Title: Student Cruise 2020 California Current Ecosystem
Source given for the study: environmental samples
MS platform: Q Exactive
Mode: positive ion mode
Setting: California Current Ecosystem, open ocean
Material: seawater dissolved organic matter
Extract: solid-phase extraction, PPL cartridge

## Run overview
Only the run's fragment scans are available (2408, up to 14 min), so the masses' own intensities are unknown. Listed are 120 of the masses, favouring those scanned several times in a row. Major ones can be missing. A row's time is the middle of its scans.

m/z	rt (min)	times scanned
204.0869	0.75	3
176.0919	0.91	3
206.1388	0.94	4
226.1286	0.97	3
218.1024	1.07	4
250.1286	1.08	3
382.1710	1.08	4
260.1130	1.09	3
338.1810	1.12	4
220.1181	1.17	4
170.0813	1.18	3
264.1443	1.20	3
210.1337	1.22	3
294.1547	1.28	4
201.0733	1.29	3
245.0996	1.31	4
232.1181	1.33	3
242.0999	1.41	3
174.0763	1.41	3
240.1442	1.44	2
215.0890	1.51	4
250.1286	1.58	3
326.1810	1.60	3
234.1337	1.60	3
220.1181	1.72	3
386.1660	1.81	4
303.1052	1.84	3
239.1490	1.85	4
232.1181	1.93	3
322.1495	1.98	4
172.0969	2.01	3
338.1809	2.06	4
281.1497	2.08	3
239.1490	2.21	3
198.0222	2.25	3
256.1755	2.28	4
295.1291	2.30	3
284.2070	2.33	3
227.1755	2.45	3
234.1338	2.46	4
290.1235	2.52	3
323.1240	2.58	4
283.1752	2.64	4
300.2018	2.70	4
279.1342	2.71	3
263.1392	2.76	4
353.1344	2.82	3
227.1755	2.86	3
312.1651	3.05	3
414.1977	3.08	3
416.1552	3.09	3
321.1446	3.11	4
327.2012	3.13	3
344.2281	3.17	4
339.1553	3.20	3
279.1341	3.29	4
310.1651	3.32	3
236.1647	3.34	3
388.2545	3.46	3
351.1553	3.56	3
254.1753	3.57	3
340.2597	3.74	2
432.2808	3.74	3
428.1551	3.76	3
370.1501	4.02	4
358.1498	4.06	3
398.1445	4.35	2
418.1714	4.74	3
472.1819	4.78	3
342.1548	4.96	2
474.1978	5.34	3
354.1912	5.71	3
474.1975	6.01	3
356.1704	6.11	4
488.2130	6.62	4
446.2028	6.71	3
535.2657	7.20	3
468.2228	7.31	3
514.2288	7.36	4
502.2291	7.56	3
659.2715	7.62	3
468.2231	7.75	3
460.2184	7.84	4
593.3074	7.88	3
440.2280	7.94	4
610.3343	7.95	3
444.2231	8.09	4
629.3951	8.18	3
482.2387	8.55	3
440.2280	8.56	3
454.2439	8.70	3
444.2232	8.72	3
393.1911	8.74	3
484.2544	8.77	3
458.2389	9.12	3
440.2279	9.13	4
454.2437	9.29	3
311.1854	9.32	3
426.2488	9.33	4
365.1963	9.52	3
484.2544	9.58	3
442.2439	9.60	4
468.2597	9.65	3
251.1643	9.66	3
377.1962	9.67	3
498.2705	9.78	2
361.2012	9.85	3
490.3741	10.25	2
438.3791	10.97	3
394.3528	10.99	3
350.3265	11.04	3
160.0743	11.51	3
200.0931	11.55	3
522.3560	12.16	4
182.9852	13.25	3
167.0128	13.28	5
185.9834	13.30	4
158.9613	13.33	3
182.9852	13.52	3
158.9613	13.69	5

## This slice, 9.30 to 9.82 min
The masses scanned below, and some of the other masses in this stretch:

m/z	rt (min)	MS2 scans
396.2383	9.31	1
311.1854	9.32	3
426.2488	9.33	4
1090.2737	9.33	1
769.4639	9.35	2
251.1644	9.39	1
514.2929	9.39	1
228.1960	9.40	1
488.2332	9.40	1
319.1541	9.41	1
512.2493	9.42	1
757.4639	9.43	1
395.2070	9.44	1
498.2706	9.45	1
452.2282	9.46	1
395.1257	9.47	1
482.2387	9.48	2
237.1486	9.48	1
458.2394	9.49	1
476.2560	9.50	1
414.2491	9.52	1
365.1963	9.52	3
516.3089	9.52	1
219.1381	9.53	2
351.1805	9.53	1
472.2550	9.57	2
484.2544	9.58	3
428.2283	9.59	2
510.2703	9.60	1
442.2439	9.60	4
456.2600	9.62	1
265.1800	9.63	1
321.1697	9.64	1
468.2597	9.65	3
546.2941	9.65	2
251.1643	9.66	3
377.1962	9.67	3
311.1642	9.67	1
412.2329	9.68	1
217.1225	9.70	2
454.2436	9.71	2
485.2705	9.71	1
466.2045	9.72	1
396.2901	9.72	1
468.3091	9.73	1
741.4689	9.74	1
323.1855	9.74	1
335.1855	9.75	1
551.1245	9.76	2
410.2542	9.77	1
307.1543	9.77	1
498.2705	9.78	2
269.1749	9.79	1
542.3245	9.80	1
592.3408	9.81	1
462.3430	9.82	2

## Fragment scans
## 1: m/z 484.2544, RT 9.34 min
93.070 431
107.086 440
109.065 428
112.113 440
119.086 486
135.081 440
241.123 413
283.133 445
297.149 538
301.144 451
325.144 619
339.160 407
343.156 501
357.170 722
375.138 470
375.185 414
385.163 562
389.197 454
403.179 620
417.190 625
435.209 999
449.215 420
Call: Composition C24H38NO9+; not identified further. Confidence 1.00.
Peak assignments:
  m/z 93.070 C7H9+
  m/z 107.086 C8H11+
  m/z 109.065 C7H9O+
  m/z 119.086 C9H11+
  m/z 135.081 C9H11O+
  m/z 241.123 C16H17O2+
  m/z 339.160 C21H23O4+
  m/z 357.170 C21H25O5+
  m/z 389.197 C22H29O6+

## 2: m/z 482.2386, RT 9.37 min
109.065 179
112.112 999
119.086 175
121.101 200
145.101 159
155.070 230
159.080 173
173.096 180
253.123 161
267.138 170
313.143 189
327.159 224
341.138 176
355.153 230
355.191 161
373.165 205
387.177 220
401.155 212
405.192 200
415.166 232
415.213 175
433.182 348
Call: Composition C24H36NO9+; not identified further. This scan alone may not settle the call. Confidence 0.98.
Peak assignments:
  m/z 109.065 C7H9O+
  m/z 119.086 C9H11+
  m/z 121.101 C9H13+
  m/z 145.101 C11H13+
  m/z 155.070 C8H11O3+
  m/z 159.080 C11H11O+
  m/z 173.096 C12H13O+
  m/z 253.123 C17H17O2+
  m/z 355.191 C22H27O4+
  m/z 373.165 C21H25O6+
  m/z 405.192 C22H29O7+ loss of C2H7NO2

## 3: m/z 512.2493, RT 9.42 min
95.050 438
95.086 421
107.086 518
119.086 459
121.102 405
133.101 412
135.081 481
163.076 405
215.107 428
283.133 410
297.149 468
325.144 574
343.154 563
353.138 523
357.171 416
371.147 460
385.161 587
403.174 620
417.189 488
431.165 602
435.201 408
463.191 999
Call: C25H38NO10+; most likely C25H34O10 as [M+NH4]+. No structure assigned.

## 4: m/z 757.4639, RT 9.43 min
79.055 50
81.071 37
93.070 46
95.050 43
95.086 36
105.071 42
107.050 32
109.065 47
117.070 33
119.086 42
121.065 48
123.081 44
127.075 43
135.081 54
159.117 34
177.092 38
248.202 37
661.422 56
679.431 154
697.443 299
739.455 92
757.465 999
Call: C42H65N2O10+; most likely C42H64N2O10 as [M+H]+. No structure assigned. Confidence 0.71.
Peak assignments:
  m/z 79.055 C6H7+
  m/z 81.071 C6H9+
  m/z 93.070 C7H9+
  m/z 95.050 C6H7O+
  m/z 95.086 C7H11+
  m/z 105.071 C8H9+
  m/z 107.050 C7H7O+
  m/z 109.065 C7H9O+
  m/z 117.070 C9H9+
  m/z 119.086 C9H11+
  m/z 121.065 C8H9O+
  m/z 123.081 C8H11O+
  m/z 127.075 C7H11O2+
  m/z 135.081 C9H11O+
  m/z 159.117 C12H15+
  m/z 177.092 C11H13O2+
  m/z 248.202 C16H26NO+
  m/z 661.422 C40H57N2O6+
  m/z 679.431 C37H61NO10+•
  m/z 697.443 C40H61N2O8+ loss of C2H4O2
  m/z 739.455 C42H63N2O9+ loss of H2O
  m/z 757.465 C42H65N2O10+ (precursor)

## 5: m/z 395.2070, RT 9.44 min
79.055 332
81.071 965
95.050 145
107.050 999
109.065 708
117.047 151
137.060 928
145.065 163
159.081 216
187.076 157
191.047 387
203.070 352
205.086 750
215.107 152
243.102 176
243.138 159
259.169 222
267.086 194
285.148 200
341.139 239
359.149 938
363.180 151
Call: C21H31O7+; most likely C21H30O7 as [M+H]+. No structure assigned. Confidence 0.71.
Peak assignments:
  m/z 79.055 C6H7+
  m/z 81.071 C6H9+
  m/z 95.050 C6H7O+
  m/z 107.050 C7H7O+
  m/z 109.065 C7H9O+
  m/z 137.060 C8H9O2+
  m/z 145.065 C10H9O+
  m/z 159.081 C11H11O+
  m/z 187.076 C12H11O2+
  m/z 203.070 C12H11O3+ loss of C9H20O4
  m/z 205.086 C12H13O3+ loss of C9H18O4
  m/z 215.107 C14H15O2+ loss of C7H16O5
  m/z 243.138 C16H19O2+ loss of C5H12O5
  m/z 259.169 C17H23O2+ loss of C4H8O5
  m/z 363.180 C20H27O6+ loss of CH4O

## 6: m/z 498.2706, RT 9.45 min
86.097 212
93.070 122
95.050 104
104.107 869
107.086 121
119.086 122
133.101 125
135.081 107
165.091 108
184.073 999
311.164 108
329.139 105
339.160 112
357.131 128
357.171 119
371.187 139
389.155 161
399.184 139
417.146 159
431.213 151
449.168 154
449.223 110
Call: Small ions: 135.081 C9H11O+, 133.101 C10H13+, 119.086 C9H11+, 107.086 C8H11+, 104.107 C5H14NO+, 95.050 C6H7O+, 93.070 C7H9+, 86.097 C5H12N+. Commonly read as 104.107 (choline), though other structures fit.

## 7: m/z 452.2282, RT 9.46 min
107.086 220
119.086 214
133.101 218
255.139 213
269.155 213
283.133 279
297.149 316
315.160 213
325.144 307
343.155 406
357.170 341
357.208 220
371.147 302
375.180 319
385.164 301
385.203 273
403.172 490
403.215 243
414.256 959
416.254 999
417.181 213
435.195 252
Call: C23H34NO8+; most likely C23H30O8 as [M+NH4]+. No structure assigned.

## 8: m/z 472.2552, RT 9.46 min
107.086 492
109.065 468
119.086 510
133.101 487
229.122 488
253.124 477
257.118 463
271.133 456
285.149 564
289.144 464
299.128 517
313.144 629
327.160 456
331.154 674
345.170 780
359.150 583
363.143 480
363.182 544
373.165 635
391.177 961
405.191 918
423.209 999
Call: Composition C23H38NO9+; not identified further. Confidence 0.96.
Peak assignments:
  m/z 107.086 C8H11+
  m/z 109.065 C7H9O+
  m/z 119.086 C9H11+
  m/z 133.101 C10H13+
  m/z 229.122 C15H17O2+
  m/z 253.124 C17H17O2+
  m/z 257.118 C16H17O3+
  m/z 327.160 C20H23O4+
  m/z 345.170 C20H25O5+
  m/z 359.150 C20H23O6+
  m/z 363.182 C20H27O6+
  m/z 373.165 C21H25O6+
  m/z 391.177 C21H27O7+
  m/z 405.191 C22H29O7+

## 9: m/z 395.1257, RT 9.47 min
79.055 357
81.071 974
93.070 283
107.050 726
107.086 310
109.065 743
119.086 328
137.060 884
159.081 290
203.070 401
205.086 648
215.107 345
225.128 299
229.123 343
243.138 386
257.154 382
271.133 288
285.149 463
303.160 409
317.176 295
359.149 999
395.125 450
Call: Small ions: 119.086 C9H11+, 109.065 C7H9O+, 107.086 C8H11+, 107.050 C7H7O+, 93.070 C7H9+, 81.071 C6H9+, 79.055 C6H7+.

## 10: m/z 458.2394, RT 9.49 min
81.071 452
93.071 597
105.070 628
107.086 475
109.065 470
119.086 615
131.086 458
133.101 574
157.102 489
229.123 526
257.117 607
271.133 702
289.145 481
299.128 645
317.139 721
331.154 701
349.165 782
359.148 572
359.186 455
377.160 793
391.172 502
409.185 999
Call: Composition C22H36NO9+; not identified further. Confidence 0.97.
Peak assignments:
  m/z 81.071 C6H9+
  m/z 93.071 C7H9+
  m/z 105.070 C8H9+
  m/z 107.086 C8H11+
  m/z 109.065 C7H9O+
  m/z 119.086 C9H11+
  m/z 131.086 C10H11+
  m/z 133.101 C10H13+
  m/z 157.102 C12H13+
  m/z 229.123 C15H17O2+
  m/z 331.154 C19H23O5+
  m/z 349.165 C19H25O6+
  m/z 359.186 C21H27O5+
  m/z 377.160 C20H25O7+

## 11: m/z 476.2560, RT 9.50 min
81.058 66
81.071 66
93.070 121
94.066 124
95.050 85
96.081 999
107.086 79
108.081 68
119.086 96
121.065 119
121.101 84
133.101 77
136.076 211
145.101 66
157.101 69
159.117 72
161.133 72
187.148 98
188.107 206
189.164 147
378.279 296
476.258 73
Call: Losses from the precursor: H3PO4 to 378.279. Small ions: 161.133 C12H17+, 159.117 C12H15+, 157.101 C12H13+, 145.101 C11H13+, 136.076 C8H10NO+, 133.101 C10H13+, 121.101 C9H13+, 121.065 C8H9O+, 119.086 C9H11+, 108.081 C7H10N+, 107.086 C8H11+, 96.081 C6H10N+, 95.050 C6H7O+, 94.066 C6H8N+, 93.070 C7H9+, 81.071 C6H9+. Commonly read as 136.076 (tyrosine immonium), though other structures fit. Candidate ion formulas, none certain: C26H39NO5P+ 0.36.

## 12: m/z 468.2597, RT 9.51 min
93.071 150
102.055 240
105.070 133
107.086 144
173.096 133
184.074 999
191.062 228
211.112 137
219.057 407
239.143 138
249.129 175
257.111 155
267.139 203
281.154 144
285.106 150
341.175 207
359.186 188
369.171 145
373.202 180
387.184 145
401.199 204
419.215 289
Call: Small ions: 107.086 C8H11+, 105.070 C8H9+, 102.055 C4H8NO2+, 93.071 C7H9+.

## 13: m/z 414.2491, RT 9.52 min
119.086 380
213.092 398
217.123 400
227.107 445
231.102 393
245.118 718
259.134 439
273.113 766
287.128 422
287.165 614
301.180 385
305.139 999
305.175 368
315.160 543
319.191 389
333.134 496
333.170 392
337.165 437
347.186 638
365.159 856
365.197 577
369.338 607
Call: C21H36NO7+; most likely C21H32O7 as [M+NH4]+. No structure assigned. Confidence 0.96.
Peak assignments:
  m/z 119.086 C9H11+
  m/z 213.092 C14H13O2+
  m/z 217.123 C14H17O2+
  m/z 227.107 C15H15O2+
  m/z 287.165 C18H23O3+
  m/z 301.180 C19H25O3+
  m/z 305.175 C18H25O4+
  m/z 315.160 C19H23O4+
  m/z 319.191 C19H27O4+
  m/z 333.170 C19H25O5+
  m/z 337.165 C18H25O6+
  m/z 347.186 C20H27O5+
  m/z 365.197 C20H29O6+

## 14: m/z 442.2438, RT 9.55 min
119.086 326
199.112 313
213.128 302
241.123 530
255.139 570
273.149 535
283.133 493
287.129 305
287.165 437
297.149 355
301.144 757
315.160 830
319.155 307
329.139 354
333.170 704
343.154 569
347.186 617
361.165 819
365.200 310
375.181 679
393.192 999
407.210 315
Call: C22H36NO8+; most likely C22H32O8 as [M+NH4]+. No structure assigned. Confidence 0.97.
Peak assignments:
  m/z 119.086 C9H11+
  m/z 199.112 C14H15O+
  m/z 213.128 C15H17O+
  m/z 241.123 C16H17O2+
  m/z 297.149 C19H21O3+
  m/z 315.160 C19H23O4+
  m/z 329.139 C19H21O5+
  m/z 333.170 C19H25O5+
  m/z 343.154 C20H23O5+
  m/z 347.186 C20H27O5+
  m/z 361.165 C20H25O6+
  m/z 375.181 C21H27O6+
  m/z 393.192 C21H29O7+

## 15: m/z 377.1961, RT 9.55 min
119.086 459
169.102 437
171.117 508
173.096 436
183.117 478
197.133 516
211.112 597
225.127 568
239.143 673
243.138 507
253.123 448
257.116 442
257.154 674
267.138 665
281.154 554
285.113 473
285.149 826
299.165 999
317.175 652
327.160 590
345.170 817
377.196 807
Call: Composition C21H29O6+; not identified further. Confidence 1.00.
Peak assignments:
  m/z 119.086 C9H11+
  m/z 169.102 C13H13+
  m/z 171.117 C13H15+
  m/z 173.096 C12H13O+
  m/z 183.117 C14H15+ loss of C7H14O6
  m/z 197.133 C15H17+ loss of C6H12O6
  m/z 211.112 C15H15O+ loss of C6H14O5
  m/z 225.127 C16H17O+ loss of C5H12O5
  m/z 239.143 C17H19O+ loss of C4H10O5
  m/z 243.138 C16H19O2+ loss of C5H10O4
  m/z 257.154 C17H21O2+ loss of C4H8O4
  m/z 267.138 C18H19O2+
  m/z 281.154 C19H21O2+
  m/z 285.149 C18H21O3+ loss of C3H8O3
  m/z 299.165 C19H23O3+ loss of C2H6O3
  m/z 317.175 C19H25O4+ loss of C2H4O2
  m/z 327.160 C20H23O4+
  m/z 345.170 C20H25O5+ loss of CH4O
  m/z 377.196 C21H29O6+ (precursor)

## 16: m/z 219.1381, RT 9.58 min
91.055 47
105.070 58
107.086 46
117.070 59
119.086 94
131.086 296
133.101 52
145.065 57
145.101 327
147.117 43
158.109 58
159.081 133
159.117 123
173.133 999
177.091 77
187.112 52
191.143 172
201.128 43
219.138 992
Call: Composition C14H19O2+; not identified further. Confidence 1.00.
Peak assignments:
  m/z 91.055 C7H7+ loss of C7H12O2
  m/z 105.070 C8H9+ loss of C6H10O2
  m/z 107.086 C8H11+ loss of C6H8O2
  m/z 117.070 C9H9+ loss of C5H10O2
  m/z 119.086 C9H11+ loss of C5H8O2
  m/z 131.086 C10H11+ loss of C4H8O2
  m/z 133.101 C10H13+ loss of C4H6O2
  m/z 145.065 C10H9O+ loss of C4H10O
  m/z 145.101 C11H13+ loss of C3H6O2
  m/z 147.117 C11H15+ loss of C3H4O2
  m/z 159.081 C11H11O+ loss of C3H8O
  m/z 159.117 C12H15+ loss of C2H4O2
  m/z 173.133 C13H17+ loss of CH2O2
  m/z 177.091 C11H13O2+ loss of C3H6
  m/z 187.112 C13H15O+ loss of CH4O
  m/z 191.143 C13H19O+ loss of CO
  m/z 201.128 C14H17O+ loss of H2O
  m/z 219.138 C14H19O2+ (precursor)

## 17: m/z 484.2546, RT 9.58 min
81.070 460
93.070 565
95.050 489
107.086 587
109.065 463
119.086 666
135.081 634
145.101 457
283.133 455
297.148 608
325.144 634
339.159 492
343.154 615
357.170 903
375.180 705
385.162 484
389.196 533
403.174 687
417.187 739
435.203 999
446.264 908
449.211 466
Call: C24H38NO9+; most likely C24H34O9 as [M+NH4]+. No structure assigned. Confidence 0.96.
Peak assignments:
  m/z 81.070 C6H9+
  m/z 93.070 C7H9+
  m/z 95.050 C6H7O+
  m/z 107.086 C8H11+
  m/z 109.065 C7H9O+
  m/z 119.086 C9H11+
  m/z 135.081 C9H11O+
  m/z 145.101 C11H13+
  m/z 357.170 C21H25O5+
  m/z 375.180 C21H27O6+
  m/z 389.196 C22H29O6+
  m/z 435.203 C23H31O8+

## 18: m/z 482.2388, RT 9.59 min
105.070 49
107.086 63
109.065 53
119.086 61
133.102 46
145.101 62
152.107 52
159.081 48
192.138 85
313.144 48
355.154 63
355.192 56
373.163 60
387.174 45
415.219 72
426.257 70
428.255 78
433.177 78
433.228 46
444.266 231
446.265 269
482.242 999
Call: Composition C24H36NO9+; not identified further. This scan alone may not settle the call.

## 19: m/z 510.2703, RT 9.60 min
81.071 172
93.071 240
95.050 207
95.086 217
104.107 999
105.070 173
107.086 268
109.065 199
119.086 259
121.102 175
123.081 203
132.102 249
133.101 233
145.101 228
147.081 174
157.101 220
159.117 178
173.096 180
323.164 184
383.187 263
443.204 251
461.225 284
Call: Tentative composition C26H40NO9+. Confidence 0.56.
Peak assignments:
  m/z 81.071 C6H9+
  m/z 93.071 C7H9+
  m/z 95.050 C6H7O+
  m/z 95.086 C7H11+
  m/z 105.070 C8H9+
  m/z 107.086 C8H11+
  m/z 109.065 C7H9O+
  m/z 119.086 C9H11+
  m/z 121.102 C9H13+
  m/z 123.081 C8H11O+
  m/z 133.101 C10H13+
  m/z 145.101 C11H13+
  m/z 147.081 C10H11O+
  m/z 157.101 C12H13+
  m/z 159.117 C12H15+
  m/z 383.187 C23H27O5+

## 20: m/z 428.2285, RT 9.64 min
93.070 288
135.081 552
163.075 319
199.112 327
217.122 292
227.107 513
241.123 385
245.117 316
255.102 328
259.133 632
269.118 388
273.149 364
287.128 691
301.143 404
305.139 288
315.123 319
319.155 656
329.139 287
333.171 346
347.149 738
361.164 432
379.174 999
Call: C21H34NO8+; most likely C21H30O8 as [M+NH4]+. No structure assigned. Confidence 0.96.
Peak assignments:
  m/z 93.070 C7H9+
  m/z 135.081 C9H11O+
  m/z 163.075 C10H11O2+
  m/z 199.112 C14H15O+
  m/z 217.122 C14H17O2+
  m/z 227.107 C15H15O2+
  m/z 301.143 C18H21O4+
  m/z 315.123 C18H19O5+
  m/z 319.155 C18H23O5+
  m/z 329.139 C19H21O5+
  m/z 333.171 C19H25O5+
  m/z 347.149 C19H23O6+

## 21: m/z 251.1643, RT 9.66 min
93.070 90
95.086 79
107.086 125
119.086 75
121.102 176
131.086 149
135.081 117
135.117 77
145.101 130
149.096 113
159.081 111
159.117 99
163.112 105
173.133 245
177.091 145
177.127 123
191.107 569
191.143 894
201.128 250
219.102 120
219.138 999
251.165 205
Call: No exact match. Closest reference: Methyl jasmonate, CCC=CCC1C(=O)CCC1CC(=O)OC ([M+H]+ 225.1485), shifted by +26.0157 (+C2H2). 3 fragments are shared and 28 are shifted. Formula C15H22O3, [M+H]+. The scaffold is a hypothesis.
Peak assignments:
  m/z 93.070 C7H9+ loss of C8H14O3
  m/z 95.086 C7H11+ loss of C8H12O3
  m/z 107.086 C8H11+ loss of C7H12O3
  m/z 119.086 C9H11+ loss of C6H12O3
  m/z 121.102 C9H13+ loss of C6H10O3
  m/z 131.086 C10H11+ loss of C5H12O3
  m/z 135.081 C9H11O+ loss of C6H12O2
  m/z 135.117 C10H15+ loss of C5H8O3
  m/z 145.101 C11H13+ loss of C4H10O3
  m/z 149.096 C10H13O+ loss of C5H10O2
  m/z 159.117 C12H15+ loss of C3H8O3
  m/z 173.133 C13H17+ loss of C2H6O3
  m/z 177.091 C11H13O2+ loss of C4H10O
  m/z 177.127 C12H17O+ loss of C3H6O2
  m/z 191.107 C12H15O2+ loss of C3H8O
  m/z 191.143 C13H19O+ loss of C2H4O2
  m/z 201.128 C14H17O+
  m/z 219.138 C14H19O2+ loss of CH4O
  m/z 251.165 C15H23O3+ (precursor)

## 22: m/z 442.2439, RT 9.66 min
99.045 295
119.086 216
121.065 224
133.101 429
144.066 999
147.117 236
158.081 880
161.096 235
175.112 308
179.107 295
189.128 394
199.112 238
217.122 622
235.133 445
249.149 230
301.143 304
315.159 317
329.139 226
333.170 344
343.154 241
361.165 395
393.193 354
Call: Tentative composition C22H36NO8+. Confidence 0.75.
Peak assignments:
  m/z 99.045 C5H7O2+
  m/z 119.086 C9H11+
  m/z 121.065 C8H9O+
  m/z 133.101 C10H13+
  m/z 147.117 C11H15+
  m/z 158.081 C7H12NO3+
  m/z 161.096 C11H13O+
  m/z 175.112 C12H15O+
  m/z 179.107 C11H15O2+
  m/z 189.128 C13H17O+
  m/z 199.112 C14H15O+
  m/z 217.122 C14H17O2+
  m/z 249.149 C15H21O3+ loss of C7H15NO5
  m/z 315.159 C19H23O4+
  m/z 329.139 C19H21O5+
  m/z 333.170 C19H25O5+
  m/z 393.193 C21H29O7+

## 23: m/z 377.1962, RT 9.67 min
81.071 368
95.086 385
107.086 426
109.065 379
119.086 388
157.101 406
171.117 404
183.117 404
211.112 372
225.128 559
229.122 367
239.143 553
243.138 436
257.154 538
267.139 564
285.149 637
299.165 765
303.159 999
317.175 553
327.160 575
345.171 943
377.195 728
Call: C21H29O6+; most likely C21H28O6 as [M+H]+. No structure assigned. Confidence 0.86. Likely class: Prenol lipids.
Peak assignments:
  m/z 81.071 C6H9+
  m/z 95.086 C7H11+
  m/z 107.086 C8H11+
  m/z 109.065 C7H9O+
  m/z 119.086 C9H11+
  m/z 157.101 C12H13+
  m/z 171.117 C13H15+
  m/z 183.117 C14H15+ loss of C7H14O6
  m/z 211.112 C15H15O+ loss of C6H14O5
  m/z 225.128 C16H17O+ loss of C5H12O5
  m/z 229.122 C15H17O2+ loss of C6H12O4
  m/z 257.154 C17H21O2+ loss of C4H8O4
  m/z 267.139 C18H19O2+
  m/z 285.149 C18H21O3+ loss of C3H8O3
  m/z 299.165 C19H23O3+ loss of C2H6O3
  m/z 327.160 C20H23O4+
  m/z 345.171 C20H25O5+ loss of CH4O
  m/z 377.195 C21H29O6+ (precursor)

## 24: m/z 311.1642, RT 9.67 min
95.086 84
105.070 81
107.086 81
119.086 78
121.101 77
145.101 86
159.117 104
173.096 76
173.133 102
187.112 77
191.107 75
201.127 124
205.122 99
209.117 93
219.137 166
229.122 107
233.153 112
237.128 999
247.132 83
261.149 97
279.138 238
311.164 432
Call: Tentative composition C20H23O3+. Confidence 0.75.
Peak assignments:
  m/z 95.086 C7H11+
  m/z 105.070 C8H9+
  m/z 107.086 C8H11+
  m/z 119.086 C9H11+ loss of C11H12O3
  m/z 121.101 C9H13+ loss of C11H10O3
  m/z 145.101 C11H13+ loss of C9H10O3
  m/z 159.117 C12H15+ loss of C8H8O3
  m/z 173.096 C12H13O+ loss of C8H10O2
  m/z 173.133 C13H17+ loss of C7H6O3
  m/z 187.112 C13H15O+ loss of C7H8O2
  m/z 191.107 C12H15O2+ loss of C8H8O
  m/z 201.127 C14H17O+ loss of C6H6O2
  m/z 205.122 C13H17O2+ loss of C7H6O
  m/z 209.117 C12H17O3+ loss of C8H6
  m/z 229.122 C15H17O2+ loss of C5H6O
  m/z 237.128 C17H17O+ loss of C3H6O2
  m/z 261.149 C16H21O3+ loss of C4H2
  m/z 279.138 C19H19O2+ loss of CH4O
  m/z 311.164 C20H23O3+ (precursor)

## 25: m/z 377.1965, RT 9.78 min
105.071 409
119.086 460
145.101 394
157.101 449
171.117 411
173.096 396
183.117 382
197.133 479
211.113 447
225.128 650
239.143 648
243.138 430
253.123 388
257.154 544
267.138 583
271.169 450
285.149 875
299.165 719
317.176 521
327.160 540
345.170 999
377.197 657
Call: Composition C21H29O6+; not identified further. Confidence 1.00. Likely class: Prenol lipids.
Peak assignments:
  m/z 105.071 C8H9+
  m/z 119.086 C9H11+
  m/z 145.101 C11H13+
  m/z 157.101 C12H13+
  m/z 171.117 C13H15+
  m/z 173.096 C12H13O+
  m/z 183.117 C14H15+ loss of C7H14O6
  m/z 197.133 C15H17+ loss of C6H12O6
  m/z 211.113 C15H15O+ loss of C6H14O5
  m/z 225.128 C16H17O+ loss of C5H12O5
  m/z 239.143 C17H19O+ loss of C4H10O5
  m/z 257.154 C17H21O2+ loss of C4H8O4
  m/z 267.138 C18H19O2+
  m/z 285.149 C18H21O3+ loss of C3H8O3
  m/z 299.165 C19H23O3+ loss of C2H6O3
  m/z 317.176 C19H25O4+ loss of C2H4O2
  m/z 327.160 C20H23O4+
  m/z 345.170 C20H25O5+ loss of CH4O
  m/z 377.197 C21H29O6+ (precursor)

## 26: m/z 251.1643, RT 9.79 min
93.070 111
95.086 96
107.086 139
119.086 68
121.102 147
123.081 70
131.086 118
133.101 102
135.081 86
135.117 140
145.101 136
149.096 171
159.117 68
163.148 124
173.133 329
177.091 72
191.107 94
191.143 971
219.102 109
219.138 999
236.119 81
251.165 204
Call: C15H23O3+; most likely C15H22O3 as [M+H]+. No structure assigned. Confidence 0.97.
Peak assignments:
  m/z 93.070 C7H9+ loss of C8H14O3
  m/z 95.086 C7H11+ loss of C8H12O3
  m/z 107.086 C8H11+ loss of C7H12O3
  m/z 119.086 C9H11+ loss of C6H12O3
  m/z 121.102 C9H13+ loss of C6H10O3
  m/z 123.081 C8H11O+ loss of C7H12O2
  m/z 131.086 C10H11+ loss of C5H12O3
  m/z 133.101 C10H13+ loss of C5H10O3
  m/z 135.081 C9H11O+ loss of C6H12O2
  m/z 135.117 C10H15+ loss of C5H8O3
  m/z 145.101 C11H13+ loss of C4H10O3
  m/z 149.096 C10H13O+ loss of C5H10O2
  m/z 159.117 C12H15+ loss of C3H8O3
  m/z 163.148 C12H19+ loss of C3H4O3
  m/z 173.133 C13H17+ loss of C2H6O3
  m/z 177.091 C11H13O2+ loss of C4H10O
  m/z 191.107 C12H15O2+ loss of C3H8O
  m/z 191.143 C13H19O+ loss of C2H4O2
  m/z 219.138 C14H19O2+ loss of CH4O
  m/z 251.165 C15H23O3+ (precursor)

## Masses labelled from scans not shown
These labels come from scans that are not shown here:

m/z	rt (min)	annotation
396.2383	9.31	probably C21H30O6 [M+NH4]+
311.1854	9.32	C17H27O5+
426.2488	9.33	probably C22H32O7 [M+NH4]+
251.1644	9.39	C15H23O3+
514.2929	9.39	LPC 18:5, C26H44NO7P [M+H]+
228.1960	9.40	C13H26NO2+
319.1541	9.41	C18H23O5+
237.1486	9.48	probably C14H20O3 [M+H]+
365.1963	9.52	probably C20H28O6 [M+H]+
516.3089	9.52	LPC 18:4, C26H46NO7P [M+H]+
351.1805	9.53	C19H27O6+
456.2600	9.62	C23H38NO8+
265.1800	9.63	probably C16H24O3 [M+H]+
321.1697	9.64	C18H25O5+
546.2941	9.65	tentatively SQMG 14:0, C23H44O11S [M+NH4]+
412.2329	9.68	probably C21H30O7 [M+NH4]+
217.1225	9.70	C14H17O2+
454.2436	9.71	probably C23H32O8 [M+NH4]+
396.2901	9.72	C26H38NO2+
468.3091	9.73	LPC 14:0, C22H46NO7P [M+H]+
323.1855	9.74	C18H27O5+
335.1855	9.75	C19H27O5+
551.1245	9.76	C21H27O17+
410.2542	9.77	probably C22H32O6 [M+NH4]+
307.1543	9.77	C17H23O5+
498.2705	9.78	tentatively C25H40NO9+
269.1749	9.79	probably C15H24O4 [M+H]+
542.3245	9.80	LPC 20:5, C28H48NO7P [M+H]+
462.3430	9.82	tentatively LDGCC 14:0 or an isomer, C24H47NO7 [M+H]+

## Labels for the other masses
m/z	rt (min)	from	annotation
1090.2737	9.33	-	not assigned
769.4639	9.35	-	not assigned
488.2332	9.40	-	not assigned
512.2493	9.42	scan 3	probably C25H34O10 [M+NH4]+
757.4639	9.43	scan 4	probably C42H64N2O10 [M+H]+
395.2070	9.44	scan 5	probably C21H30O7 [M+H]+
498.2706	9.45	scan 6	not assigned
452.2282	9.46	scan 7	probably C23H30O8 [M+NH4]+
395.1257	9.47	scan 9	not assigned
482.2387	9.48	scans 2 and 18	probably C24H36NO9+
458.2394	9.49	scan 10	C22H36NO9+
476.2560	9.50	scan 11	not assigned
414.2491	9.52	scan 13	probably C21H32O7 [M+NH4]+
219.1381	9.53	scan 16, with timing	probably [M+H-H2O]+ of the molecule that gives 237.1486 (C14H20O3)
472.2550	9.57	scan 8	C23H38NO9+
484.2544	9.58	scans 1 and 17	probably C24H34O9 [M+NH4]+
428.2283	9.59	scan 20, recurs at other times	probably C21H30O8 [M+NH4]+ (perhaps background, or a peak's tail)
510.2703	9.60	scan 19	tentatively C26H40NO9+
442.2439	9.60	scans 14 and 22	probably C22H32O8 [M+NH4]+
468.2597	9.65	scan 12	not assigned
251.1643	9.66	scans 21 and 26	probably C15H22O3 [M+H]+
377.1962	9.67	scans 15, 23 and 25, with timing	probably [M+H-H2O]+ of the molecule that gives 412.2329 (C21H30O7)
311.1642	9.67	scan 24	tentatively C20H23O3+
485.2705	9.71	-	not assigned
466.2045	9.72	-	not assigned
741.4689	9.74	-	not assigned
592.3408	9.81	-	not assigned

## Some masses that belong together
- At 9.48 min, 2 masses probably come from one molecule, C14H20O3: 237.1486 [M+H]+ and 219.1381 [M+H-H2O]+.
- At 9.68 min, 2 masses probably come from one molecule, C21H30O7: 412.2329 [M+NH4]+ and 377.1962 [M+H-H2O]+.